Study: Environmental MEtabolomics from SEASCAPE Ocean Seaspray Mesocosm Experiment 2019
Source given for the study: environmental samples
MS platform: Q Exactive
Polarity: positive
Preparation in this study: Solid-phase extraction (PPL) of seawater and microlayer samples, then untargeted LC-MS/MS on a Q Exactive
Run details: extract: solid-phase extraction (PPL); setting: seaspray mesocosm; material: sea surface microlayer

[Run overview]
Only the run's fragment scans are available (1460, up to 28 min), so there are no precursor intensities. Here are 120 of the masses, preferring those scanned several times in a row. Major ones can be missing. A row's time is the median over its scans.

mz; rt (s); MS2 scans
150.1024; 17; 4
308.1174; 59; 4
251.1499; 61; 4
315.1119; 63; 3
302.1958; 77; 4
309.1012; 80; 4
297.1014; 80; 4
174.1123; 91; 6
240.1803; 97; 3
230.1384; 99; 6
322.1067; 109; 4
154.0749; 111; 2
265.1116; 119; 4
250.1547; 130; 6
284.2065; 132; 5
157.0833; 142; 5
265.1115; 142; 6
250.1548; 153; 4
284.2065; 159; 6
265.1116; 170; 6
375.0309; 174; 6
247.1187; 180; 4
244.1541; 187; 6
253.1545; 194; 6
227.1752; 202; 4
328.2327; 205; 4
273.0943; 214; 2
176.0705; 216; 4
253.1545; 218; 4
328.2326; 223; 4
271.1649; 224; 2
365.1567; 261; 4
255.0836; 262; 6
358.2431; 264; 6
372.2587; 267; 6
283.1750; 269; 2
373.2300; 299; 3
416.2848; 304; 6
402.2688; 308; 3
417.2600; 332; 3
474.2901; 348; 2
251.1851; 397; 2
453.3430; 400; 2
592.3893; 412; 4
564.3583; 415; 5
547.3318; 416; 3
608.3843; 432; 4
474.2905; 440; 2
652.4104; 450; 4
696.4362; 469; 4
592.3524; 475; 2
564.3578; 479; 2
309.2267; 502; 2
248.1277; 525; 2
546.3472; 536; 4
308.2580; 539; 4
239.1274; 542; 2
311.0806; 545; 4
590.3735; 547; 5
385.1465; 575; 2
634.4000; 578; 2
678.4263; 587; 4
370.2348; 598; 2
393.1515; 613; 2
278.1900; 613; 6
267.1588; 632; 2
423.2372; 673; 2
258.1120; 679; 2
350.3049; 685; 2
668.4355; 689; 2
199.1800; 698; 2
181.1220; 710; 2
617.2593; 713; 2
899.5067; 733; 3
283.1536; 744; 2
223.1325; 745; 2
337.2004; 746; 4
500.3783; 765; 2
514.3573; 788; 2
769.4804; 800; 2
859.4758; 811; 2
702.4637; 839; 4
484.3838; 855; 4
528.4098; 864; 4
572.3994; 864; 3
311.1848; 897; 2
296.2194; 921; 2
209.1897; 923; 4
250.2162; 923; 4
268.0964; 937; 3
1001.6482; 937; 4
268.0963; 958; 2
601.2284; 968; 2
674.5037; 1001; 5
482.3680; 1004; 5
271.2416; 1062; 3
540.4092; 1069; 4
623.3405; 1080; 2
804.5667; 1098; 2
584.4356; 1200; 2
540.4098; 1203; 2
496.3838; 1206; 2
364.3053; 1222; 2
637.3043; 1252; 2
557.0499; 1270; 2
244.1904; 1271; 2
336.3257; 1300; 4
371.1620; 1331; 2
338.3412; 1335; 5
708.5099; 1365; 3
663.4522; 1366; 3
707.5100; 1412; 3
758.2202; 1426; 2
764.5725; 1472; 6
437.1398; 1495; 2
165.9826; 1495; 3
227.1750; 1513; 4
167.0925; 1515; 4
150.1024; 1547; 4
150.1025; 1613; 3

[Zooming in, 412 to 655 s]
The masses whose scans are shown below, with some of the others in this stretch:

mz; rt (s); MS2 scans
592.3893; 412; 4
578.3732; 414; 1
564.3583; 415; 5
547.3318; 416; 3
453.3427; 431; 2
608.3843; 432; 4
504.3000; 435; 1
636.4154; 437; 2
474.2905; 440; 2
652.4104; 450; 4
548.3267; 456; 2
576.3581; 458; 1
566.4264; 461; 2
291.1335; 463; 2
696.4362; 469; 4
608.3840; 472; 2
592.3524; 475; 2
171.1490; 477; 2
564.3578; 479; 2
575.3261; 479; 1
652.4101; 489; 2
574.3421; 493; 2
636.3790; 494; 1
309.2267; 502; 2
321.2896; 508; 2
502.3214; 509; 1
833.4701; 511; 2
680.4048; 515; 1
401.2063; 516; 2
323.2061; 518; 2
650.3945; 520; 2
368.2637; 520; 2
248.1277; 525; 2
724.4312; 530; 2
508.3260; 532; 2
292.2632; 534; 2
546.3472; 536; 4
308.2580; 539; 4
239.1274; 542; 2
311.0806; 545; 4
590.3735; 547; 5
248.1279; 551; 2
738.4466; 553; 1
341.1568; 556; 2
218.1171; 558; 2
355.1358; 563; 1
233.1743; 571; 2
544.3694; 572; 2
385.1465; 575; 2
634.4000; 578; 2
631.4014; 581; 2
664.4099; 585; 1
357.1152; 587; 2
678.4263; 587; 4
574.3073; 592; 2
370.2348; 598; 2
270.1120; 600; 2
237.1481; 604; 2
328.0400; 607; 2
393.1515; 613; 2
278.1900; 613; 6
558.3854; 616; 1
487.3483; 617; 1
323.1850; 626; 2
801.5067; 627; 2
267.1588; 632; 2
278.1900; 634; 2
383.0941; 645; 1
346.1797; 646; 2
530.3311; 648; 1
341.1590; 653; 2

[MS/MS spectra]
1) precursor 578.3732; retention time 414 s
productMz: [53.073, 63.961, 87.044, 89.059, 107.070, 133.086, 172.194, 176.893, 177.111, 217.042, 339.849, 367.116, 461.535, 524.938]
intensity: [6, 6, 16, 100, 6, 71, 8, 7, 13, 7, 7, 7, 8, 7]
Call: C25H56NO13+; most likely C25H52O13 as [M+NH4]+. No structure assigned. (p = 0.96). Class: Organooxygen compounds.
Chance of each structure for C25H52O13 [M+NH4]+:
- COCCOCCOCCOCCOCCOCCOCCOCCOCCOCCOCCOCCO, p=0.24
- OCCOCCOCCOCCOCCOCCCOCCOCCOCCOCCOCCOCCO (in silico), p=0.06
- not listed, p=0.70

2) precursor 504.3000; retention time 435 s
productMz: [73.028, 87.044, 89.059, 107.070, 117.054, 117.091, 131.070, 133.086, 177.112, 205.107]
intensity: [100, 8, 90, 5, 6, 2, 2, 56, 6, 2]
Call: C21H46NO12+; most likely C21H42O12 as [M+NH4]+. No structure assigned. (p = 0.93)

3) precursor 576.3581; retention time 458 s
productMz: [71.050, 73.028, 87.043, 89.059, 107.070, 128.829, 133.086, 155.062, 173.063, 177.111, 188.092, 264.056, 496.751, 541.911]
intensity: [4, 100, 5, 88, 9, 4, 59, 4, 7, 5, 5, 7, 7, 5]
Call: Ion formula probably C25H54NO13+. (p = 0.73).
Chance of each structure for C25H50O13 [M+NH4]+:
- CCOC(=O)CCOCCOCCOCCOCCOCCOCCOCCOCCOCCOCCO, p=0.24
- OCCOCCOCCOCCOCCOCCOCCOCCOCCOCCOCCOCC1CO1, p=0.17
- not listed, p=0.59

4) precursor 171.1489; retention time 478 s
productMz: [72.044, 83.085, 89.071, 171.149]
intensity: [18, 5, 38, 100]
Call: C9H19N2O+; most likely C9H18N2O as [M+H]+. No structure assigned. (p = 0.90).
Chance of each structure for C9H18N2O [M+H]+:
- 3-Cyclohexyl-1,1-dimethylurea, CN(C)C(=O)NC1CCCCC1, p=0.28
- not listed, p=0.72

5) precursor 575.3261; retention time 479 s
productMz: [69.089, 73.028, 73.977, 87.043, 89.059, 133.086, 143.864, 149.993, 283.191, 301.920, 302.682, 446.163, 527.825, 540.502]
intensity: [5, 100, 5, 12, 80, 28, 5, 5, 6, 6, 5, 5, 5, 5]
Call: C25H51O14+; most likely C25H50O14 as [M+H]+. No structure assigned. (p = 0.90).
Chance of each structure for C25H50O14 [M+H]+:
- O=COCCOCCOCCOCCOCCOCCOCCOCCOCCOCCOCCOCCO (in silico), p=0.16
- O=C(O)CCOCCOCCOCCOCCOCCOCCOCCOCCOCCOCCOCCO, p=0.06
- COC(=O)COCCOCCOCCOCCOCCOCCOCCOCCOCCOCCOCCO, p=0.04
- not listed, p=0.74

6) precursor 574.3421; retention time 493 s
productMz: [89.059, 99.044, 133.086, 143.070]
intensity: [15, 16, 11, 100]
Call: C25H52NO13+; most likely C25H48O13 as [M+NH4]+. No structure assigned. (p = 0.93).
Chance of each structure for C25H48O13 [M+NH4]+:
- C=CC(=O)OCCOCCOCCOCCOCCOCCOCCOCCOCCOCCOCCO, p=0.20
- CC(=O)CCC(=O)OCCOCCOCCOCCOCCOCCOCCOCCOCCOCCO (in silico), p=0.13
- not listed, p=0.67

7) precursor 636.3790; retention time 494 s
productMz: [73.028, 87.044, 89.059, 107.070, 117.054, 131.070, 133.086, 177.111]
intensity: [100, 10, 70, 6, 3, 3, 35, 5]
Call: C27H58NO15+; most likely C27H54O15 as [M+NH4]+. No structure assigned. (p = 0.98).
Chance of each structure for C27H54O15 [M+NH4]+:
- O=C(O)CCOCCOCCOCCOCCOCCOCCOCCOCCOCCOCCOCCOCCO, p=0.16
- O=COCCOCCOCCOCCOCCOCCOCCOCCOCCOCCOCCOCCOCCO (in silico), p=0.11
- COC(=O)COCCOCCOCCOCCOCCOCCOCCOCCOCCOCCOCCOCCO, p=0.07
- not listed, p=0.66

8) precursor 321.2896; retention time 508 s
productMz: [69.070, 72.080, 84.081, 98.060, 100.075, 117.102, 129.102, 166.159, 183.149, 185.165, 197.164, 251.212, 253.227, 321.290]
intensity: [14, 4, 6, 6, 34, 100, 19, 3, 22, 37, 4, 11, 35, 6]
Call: Ion formula probably C20H37N2O+. (p = 0.84)

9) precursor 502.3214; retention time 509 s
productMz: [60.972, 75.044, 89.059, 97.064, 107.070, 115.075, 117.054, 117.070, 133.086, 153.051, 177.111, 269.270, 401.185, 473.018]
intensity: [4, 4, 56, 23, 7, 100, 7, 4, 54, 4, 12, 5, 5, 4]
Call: C22H48NO11+; most likely C22H44O11 as [M+NH4]+. No structure assigned. (p = 0.96).
Chance of each structure for C22H44O11 [M+NH4]+:
- CCCC(=O)OCCOCCOCCOCCOCCOCCOCCOCCOCCO, p=0.47
- CC(C)C(=O)OCCOCCOCCOCCOCCOCCOCCOCCOCCO (in silico), p=0.06
- C=COCCOCCOCCOCCOCCOCCOCCOCCOCCOCCO, p=0.05
- not listed, p=0.42

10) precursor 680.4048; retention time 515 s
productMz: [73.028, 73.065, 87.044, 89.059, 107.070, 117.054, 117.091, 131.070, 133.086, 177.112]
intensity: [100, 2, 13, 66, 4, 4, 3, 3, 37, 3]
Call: C29H62NO16+; most likely C29H58O16 as [M+NH4]+. No structure assigned. (p = 0.90).
Chance of each structure for C29H58O16 [M+NH4]+:
- O=COCCOCCOCCOCCOCCOCCOCCOCCOCCOCCOCCOCCOCCOCCO (in silico), p=0.18
- O=C(O)CCOCCOCCOCCOCCOCCOCCOCCOCCOCCOCCOCCOCCOCCO, p=0.07
- COC(=O)COCCOCCOCCOCCOCCOCCOCCOCCOCCOCCOCCOCCOCCO, p=0.04
- not listed, p=0.71

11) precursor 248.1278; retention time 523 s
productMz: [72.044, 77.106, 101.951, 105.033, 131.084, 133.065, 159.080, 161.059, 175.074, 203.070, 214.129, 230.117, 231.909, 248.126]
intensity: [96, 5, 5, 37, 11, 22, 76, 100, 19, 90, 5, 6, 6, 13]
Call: C14H18NO3+; most likely C14H17NO3 as [M+H]+. No structure assigned. (p = 0.78)

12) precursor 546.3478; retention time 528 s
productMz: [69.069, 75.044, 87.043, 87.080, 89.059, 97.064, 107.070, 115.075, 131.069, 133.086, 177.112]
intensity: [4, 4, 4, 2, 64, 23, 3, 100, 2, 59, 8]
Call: C24H52NO12+; most likely C24H48O12 as [M+NH4]+. No structure assigned. (p = 0.98).
Chance of each structure for C24H48O12 [M+NH4]+:
- CC(C)C(=O)OCCOCCOCCOCCOCCOCCOCCOCCOCCOCCO, p=0.34
- CCCC(=O)OCCOCCOCCOCCOCCOCCOCCOCCOCCOCCO (in silico), p=0.09
- C=COCCOCCOCCOCCOCCOCCOCCOCCOCCOCCOCCO, p=0.05
- not listed, p=0.52

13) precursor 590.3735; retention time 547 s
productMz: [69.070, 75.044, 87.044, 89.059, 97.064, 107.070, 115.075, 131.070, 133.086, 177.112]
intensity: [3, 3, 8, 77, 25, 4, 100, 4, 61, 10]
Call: C26H56NO13+; most likely C26H52O13 as [M+NH4]+. No structure assigned. (p = 0.94).
Chance of each structure for C26H52O13 [M+NH4]+:
- CCCC(=O)OCCOCCOCCOCCOCCOCCOCCOCCOCCOCCOCCO, p=0.34
- C=COCCOCCOCCOCCOCCOCCOCCOCCOCCOCCOCCOCCO, p=0.09
- CC(C)C(=O)OCCOCCOCCOCCOCCOCCOCCOCCOCCOCCOCCO (in silico), p=0.04
- not listed, p=0.53

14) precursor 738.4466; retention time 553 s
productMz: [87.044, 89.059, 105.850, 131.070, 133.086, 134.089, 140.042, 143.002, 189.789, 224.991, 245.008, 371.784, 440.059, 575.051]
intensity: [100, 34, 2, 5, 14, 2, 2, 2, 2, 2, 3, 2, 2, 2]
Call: C32H68NO17+; most likely C32H64O17 as [M+NH4]+. No structure assigned. (p = 0.93).
Chance of each structure for C32H64O17 [M+NH4]+:
- CC(=O)OCCOCCOCCOCCOCCOCCOCCOCCOCCOCCOCCOCCOCCOCCOCCO, p=0.44
- not listed, p=0.56

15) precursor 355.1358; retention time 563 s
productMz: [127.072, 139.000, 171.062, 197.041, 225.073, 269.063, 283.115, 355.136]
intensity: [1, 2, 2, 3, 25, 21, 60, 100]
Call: C15H24NaO8+; most likely C15H24O8 as [M+Na]+. No structure assigned. (p = 0.99)

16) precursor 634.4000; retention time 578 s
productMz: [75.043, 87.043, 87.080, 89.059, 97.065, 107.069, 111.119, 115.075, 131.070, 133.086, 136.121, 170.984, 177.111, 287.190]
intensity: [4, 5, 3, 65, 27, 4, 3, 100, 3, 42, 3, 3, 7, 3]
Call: C28H60NO14+; most likely C28H56O14 as [M+NH4]+. No structure assigned. (p = 0.97).
Chance of each structure for C28H56O14 [M+NH4]+:
- CCCC(=O)OCCOCCOCCOCCOCCOCCOCCOCCOCCOCCOCCOCCO, p=0.28
- O=C(O)CCCCCOCCOCCOCCOCCOCCOCCOCCOCCOCCOCCOCCO (in silico), p=0.04
- not listed, p=0.68

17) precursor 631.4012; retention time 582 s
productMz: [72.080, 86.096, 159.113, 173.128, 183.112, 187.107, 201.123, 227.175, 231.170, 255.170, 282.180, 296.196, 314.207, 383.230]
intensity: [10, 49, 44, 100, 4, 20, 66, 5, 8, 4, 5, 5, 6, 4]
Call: C29H55N6O9+; most likely C29H54N6O9 as [M+H]+. No structure assigned. (p = 1.00)

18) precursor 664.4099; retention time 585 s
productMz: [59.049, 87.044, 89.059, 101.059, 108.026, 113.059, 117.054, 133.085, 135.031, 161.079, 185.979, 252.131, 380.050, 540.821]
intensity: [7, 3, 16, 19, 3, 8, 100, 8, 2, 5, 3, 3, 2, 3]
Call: C29H62NO15+; most likely C29H58O15 as [M+NH4]+. No structure assigned. (p = 0.92).
Chance of each structure for C29H58O15 [M+NH4]+:
- CCOCCOCCOCCOCCOCCOCCOCCOCCOCCOCCOCCOCCOCC(=O)OC, p=0.17
- CCOC(=O)CCOCCOCCOCCOCCOCCOCCOCCOCCOCCOCCOCCOCCO, p=0.05
- not listed, p=0.78

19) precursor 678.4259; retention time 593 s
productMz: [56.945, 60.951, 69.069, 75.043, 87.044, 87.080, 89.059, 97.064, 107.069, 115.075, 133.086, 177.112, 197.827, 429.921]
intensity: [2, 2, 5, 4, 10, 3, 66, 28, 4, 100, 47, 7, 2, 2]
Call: C30H64NO15+; most likely C30H60O15 as [M+NH4]+. No structure assigned. (p = 0.92).
Chance of each structure for C30H60O15 [M+NH4]+:
- CC(C)(C)OC(=O)COCCOCCOCCOCCOCCOCCOCCOCCOCCOCCOCCOCCO, p=0.08
- C=COCCOCCOCCOCCOCCOCCOCCOCCOCCOCCOCCOCCOCCOCCO, p=0.06
- O=C(O)CCCCCOCCOCCOCCOCCOCCOCCOCCOCCOCCOCCOCCOCCO (in silico), p=0.03
- CCCC(=O)OCCOCCOCCOCCOCCOCCOCCOCCOCCOCCOCCOCCOCCO (in silico), p=0.03
- not listed, p=0.80

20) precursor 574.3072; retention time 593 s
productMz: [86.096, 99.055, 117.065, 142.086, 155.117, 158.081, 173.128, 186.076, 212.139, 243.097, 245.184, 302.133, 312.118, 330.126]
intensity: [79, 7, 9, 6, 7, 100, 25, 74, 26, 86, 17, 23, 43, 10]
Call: C25H44N5O10+; most likely C25H43N5O10 as [M+H]+. No structure assigned. (p = 0.96)

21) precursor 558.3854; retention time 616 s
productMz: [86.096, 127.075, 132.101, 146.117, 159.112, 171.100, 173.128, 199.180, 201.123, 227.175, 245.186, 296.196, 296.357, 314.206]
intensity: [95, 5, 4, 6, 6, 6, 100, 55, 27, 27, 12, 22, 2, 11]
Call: C27H52N5O7+; most likely C27H51N5O7 as [M+H]+. No structure assigned. (p = 0.97)

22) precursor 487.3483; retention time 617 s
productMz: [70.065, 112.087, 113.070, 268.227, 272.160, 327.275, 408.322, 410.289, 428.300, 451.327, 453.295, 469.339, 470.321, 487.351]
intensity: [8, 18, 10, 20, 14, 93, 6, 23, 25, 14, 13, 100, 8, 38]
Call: C24H47N4O6+; most likely C24H46N4O6 as [M+H]+. No structure assigned. (p = 0.84)

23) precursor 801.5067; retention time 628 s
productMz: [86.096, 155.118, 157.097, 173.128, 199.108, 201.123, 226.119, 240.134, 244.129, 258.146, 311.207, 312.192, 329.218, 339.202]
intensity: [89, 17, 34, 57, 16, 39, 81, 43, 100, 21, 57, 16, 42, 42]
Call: C37H69N8O11+; most likely C37H68N8O11 as [M+H]+. No structure assigned. (p = 0.93) Class: Carboxylic acids and derivatives.

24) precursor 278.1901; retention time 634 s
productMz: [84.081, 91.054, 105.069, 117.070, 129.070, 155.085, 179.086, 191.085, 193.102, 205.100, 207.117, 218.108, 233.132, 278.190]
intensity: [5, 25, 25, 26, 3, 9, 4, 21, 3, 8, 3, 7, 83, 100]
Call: Ion formula C20H24N+; adduct and structure open. (p = 1.00)

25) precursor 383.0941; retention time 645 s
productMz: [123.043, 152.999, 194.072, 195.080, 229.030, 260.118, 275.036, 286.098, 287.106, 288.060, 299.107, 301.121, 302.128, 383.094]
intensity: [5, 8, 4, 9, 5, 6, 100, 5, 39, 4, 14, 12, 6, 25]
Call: C21H19O5S+; most likely C21H18O5S as [M+H]+. No structure assigned. (p = 0.95). Class: Benzene and substituted derivatives.
Chance of each structure for C21H18O5S [M+H]+:
- CC1=CC(=C(c2ccc(O)c(C)c2)c2ccccc2S(=O)(=O)O)C=CC1=O, p=0.20
- CC1=CC(=O)C=CC1=C(c1ccc(O)cc1C)c1ccccc1S(=O)(=O)O, p=0.12
- cresol red, Cc1cc(C2(c3ccc(O)c(C)c3)OS(=O)(=O)c3ccccc32)ccc1O, p=0.03
- not listed, p=0.65

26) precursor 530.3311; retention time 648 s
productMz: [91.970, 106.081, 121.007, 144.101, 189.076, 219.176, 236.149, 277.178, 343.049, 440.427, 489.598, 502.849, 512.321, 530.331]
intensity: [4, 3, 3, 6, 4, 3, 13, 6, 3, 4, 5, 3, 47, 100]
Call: Ranked ion formulas (unconfirmed): C27H48NO9+, score 0.92. Top candidate: [M+H]+ of C27H47NO9. Small ions: 144.101 C7H14NO2+.

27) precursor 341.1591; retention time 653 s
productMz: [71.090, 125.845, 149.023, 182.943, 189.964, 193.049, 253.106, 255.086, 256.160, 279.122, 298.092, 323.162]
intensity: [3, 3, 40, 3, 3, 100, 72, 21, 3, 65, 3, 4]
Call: C17H25O7+; most likely C17H24O7 as [M+H]+. No structure assigned. (p = 0.96)

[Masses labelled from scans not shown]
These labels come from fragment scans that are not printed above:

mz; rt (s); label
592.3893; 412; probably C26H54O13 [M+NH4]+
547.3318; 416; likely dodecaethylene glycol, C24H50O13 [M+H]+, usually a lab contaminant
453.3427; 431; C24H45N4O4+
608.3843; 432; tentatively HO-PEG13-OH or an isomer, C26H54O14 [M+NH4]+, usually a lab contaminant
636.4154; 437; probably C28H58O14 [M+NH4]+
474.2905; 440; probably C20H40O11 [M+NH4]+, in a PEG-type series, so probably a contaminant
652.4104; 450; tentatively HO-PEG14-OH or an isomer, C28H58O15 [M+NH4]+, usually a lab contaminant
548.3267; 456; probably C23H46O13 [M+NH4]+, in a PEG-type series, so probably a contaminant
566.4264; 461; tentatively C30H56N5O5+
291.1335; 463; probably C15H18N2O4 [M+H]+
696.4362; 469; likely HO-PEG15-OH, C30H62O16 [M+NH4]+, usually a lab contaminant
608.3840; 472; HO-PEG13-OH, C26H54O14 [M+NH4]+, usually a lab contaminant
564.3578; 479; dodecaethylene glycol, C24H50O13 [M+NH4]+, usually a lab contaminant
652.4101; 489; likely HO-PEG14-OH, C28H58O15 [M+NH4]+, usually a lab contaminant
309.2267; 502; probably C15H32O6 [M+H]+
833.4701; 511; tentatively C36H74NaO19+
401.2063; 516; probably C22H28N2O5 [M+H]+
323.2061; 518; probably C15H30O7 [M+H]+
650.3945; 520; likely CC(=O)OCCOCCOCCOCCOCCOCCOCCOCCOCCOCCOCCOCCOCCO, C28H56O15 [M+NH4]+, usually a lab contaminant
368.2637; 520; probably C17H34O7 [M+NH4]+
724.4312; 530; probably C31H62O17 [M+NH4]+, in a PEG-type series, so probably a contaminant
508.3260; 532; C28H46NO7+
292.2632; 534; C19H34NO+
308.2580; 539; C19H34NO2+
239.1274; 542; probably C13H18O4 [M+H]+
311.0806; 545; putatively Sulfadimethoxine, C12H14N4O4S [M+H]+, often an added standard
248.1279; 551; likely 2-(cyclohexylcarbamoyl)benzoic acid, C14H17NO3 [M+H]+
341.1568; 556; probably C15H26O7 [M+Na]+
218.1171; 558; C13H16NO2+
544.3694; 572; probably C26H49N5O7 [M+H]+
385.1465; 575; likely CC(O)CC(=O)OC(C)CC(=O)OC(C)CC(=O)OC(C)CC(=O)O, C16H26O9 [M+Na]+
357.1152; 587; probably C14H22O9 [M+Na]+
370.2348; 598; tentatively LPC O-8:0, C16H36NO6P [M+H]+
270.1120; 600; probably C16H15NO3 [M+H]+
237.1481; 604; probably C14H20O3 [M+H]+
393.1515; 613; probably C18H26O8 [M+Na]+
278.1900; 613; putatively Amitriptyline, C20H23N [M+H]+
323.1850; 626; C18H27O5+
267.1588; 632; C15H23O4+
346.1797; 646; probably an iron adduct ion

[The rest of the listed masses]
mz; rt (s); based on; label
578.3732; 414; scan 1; probably C25H52O13 [M+NH4]+
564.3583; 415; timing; probably [M+NH4]+ of the molecule that gives 547.3318 (likely dodecaethylene glycol), usually a lab contaminant
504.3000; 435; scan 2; probably C21H42O12 [M+NH4]+, in a PEG-type series, so probably a contaminant
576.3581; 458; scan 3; tentatively C25H54NO13+
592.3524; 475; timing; probably [M+NH4]+ of the molecule that gives 575.3261 (C25H50O14)
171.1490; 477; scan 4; probably C9H18N2O [M+H]+
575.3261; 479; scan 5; probably C25H50O14 [M+H]+
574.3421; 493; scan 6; probably C25H48O13 [M+NH4]+
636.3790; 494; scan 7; probably C27H54O15 [M+NH4]+, in a PEG-type series, so probably a contaminant
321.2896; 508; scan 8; tentatively C20H37N2O+
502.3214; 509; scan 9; probably C22H44O11 [M+NH4]+, in a PEG-type series, so probably a contaminant
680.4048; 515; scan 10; probably C29H58O16 [M+NH4]+, in a PEG-type series, so probably a contaminant
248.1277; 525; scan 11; probably C14H17NO3 [M+H]+
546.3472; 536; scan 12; probably C24H48O12 [M+NH4]+, in a PEG-type series, so probably a contaminant
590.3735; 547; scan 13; probably C26H52O13 [M+NH4]+, in a PEG-type series, so probably a contaminant
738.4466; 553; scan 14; probably C32H64O17 [M+NH4]+, in a PEG-type series, so probably a contaminant
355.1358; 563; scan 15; probably C15H24O8 [M+Na]+
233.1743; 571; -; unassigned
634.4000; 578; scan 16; probably C28H56O14 [M+NH4]+, in a PEG-type series, so probably a contaminant
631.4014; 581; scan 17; probably C29H54N6O9 [M+H]+
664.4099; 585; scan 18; probably C29H58O15 [M+NH4]+
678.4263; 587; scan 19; probably C30H60O15 [M+NH4]+, in a PEG-type series, so probably a contaminant
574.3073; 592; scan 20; probably C25H43N5O10 [M+H]+
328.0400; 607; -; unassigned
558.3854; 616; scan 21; probably C27H51N5O7 [M+H]+
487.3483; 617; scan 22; probably C24H46N4O6 [M+H]+
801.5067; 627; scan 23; probably C37H68N8O11 [M+H]+
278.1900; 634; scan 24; C20H24N+
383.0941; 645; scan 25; probably C21H18O5S [M+H]+
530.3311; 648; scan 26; unassigned
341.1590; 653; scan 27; probably C17H24O7 [M+H]+

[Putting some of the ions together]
- At 416 s, 2 masses probably come from one molecule, likely dodecaethylene glycol (C24H50O13), usually a lab contaminant: 547.3318 [M+H]+ and 564.3583 [M+NH4]+.
- At 479 s, 2 masses probably come from one molecule, C25H50O14: 575.3261 [M+H]+ and 592.3524 [M+NH4]+.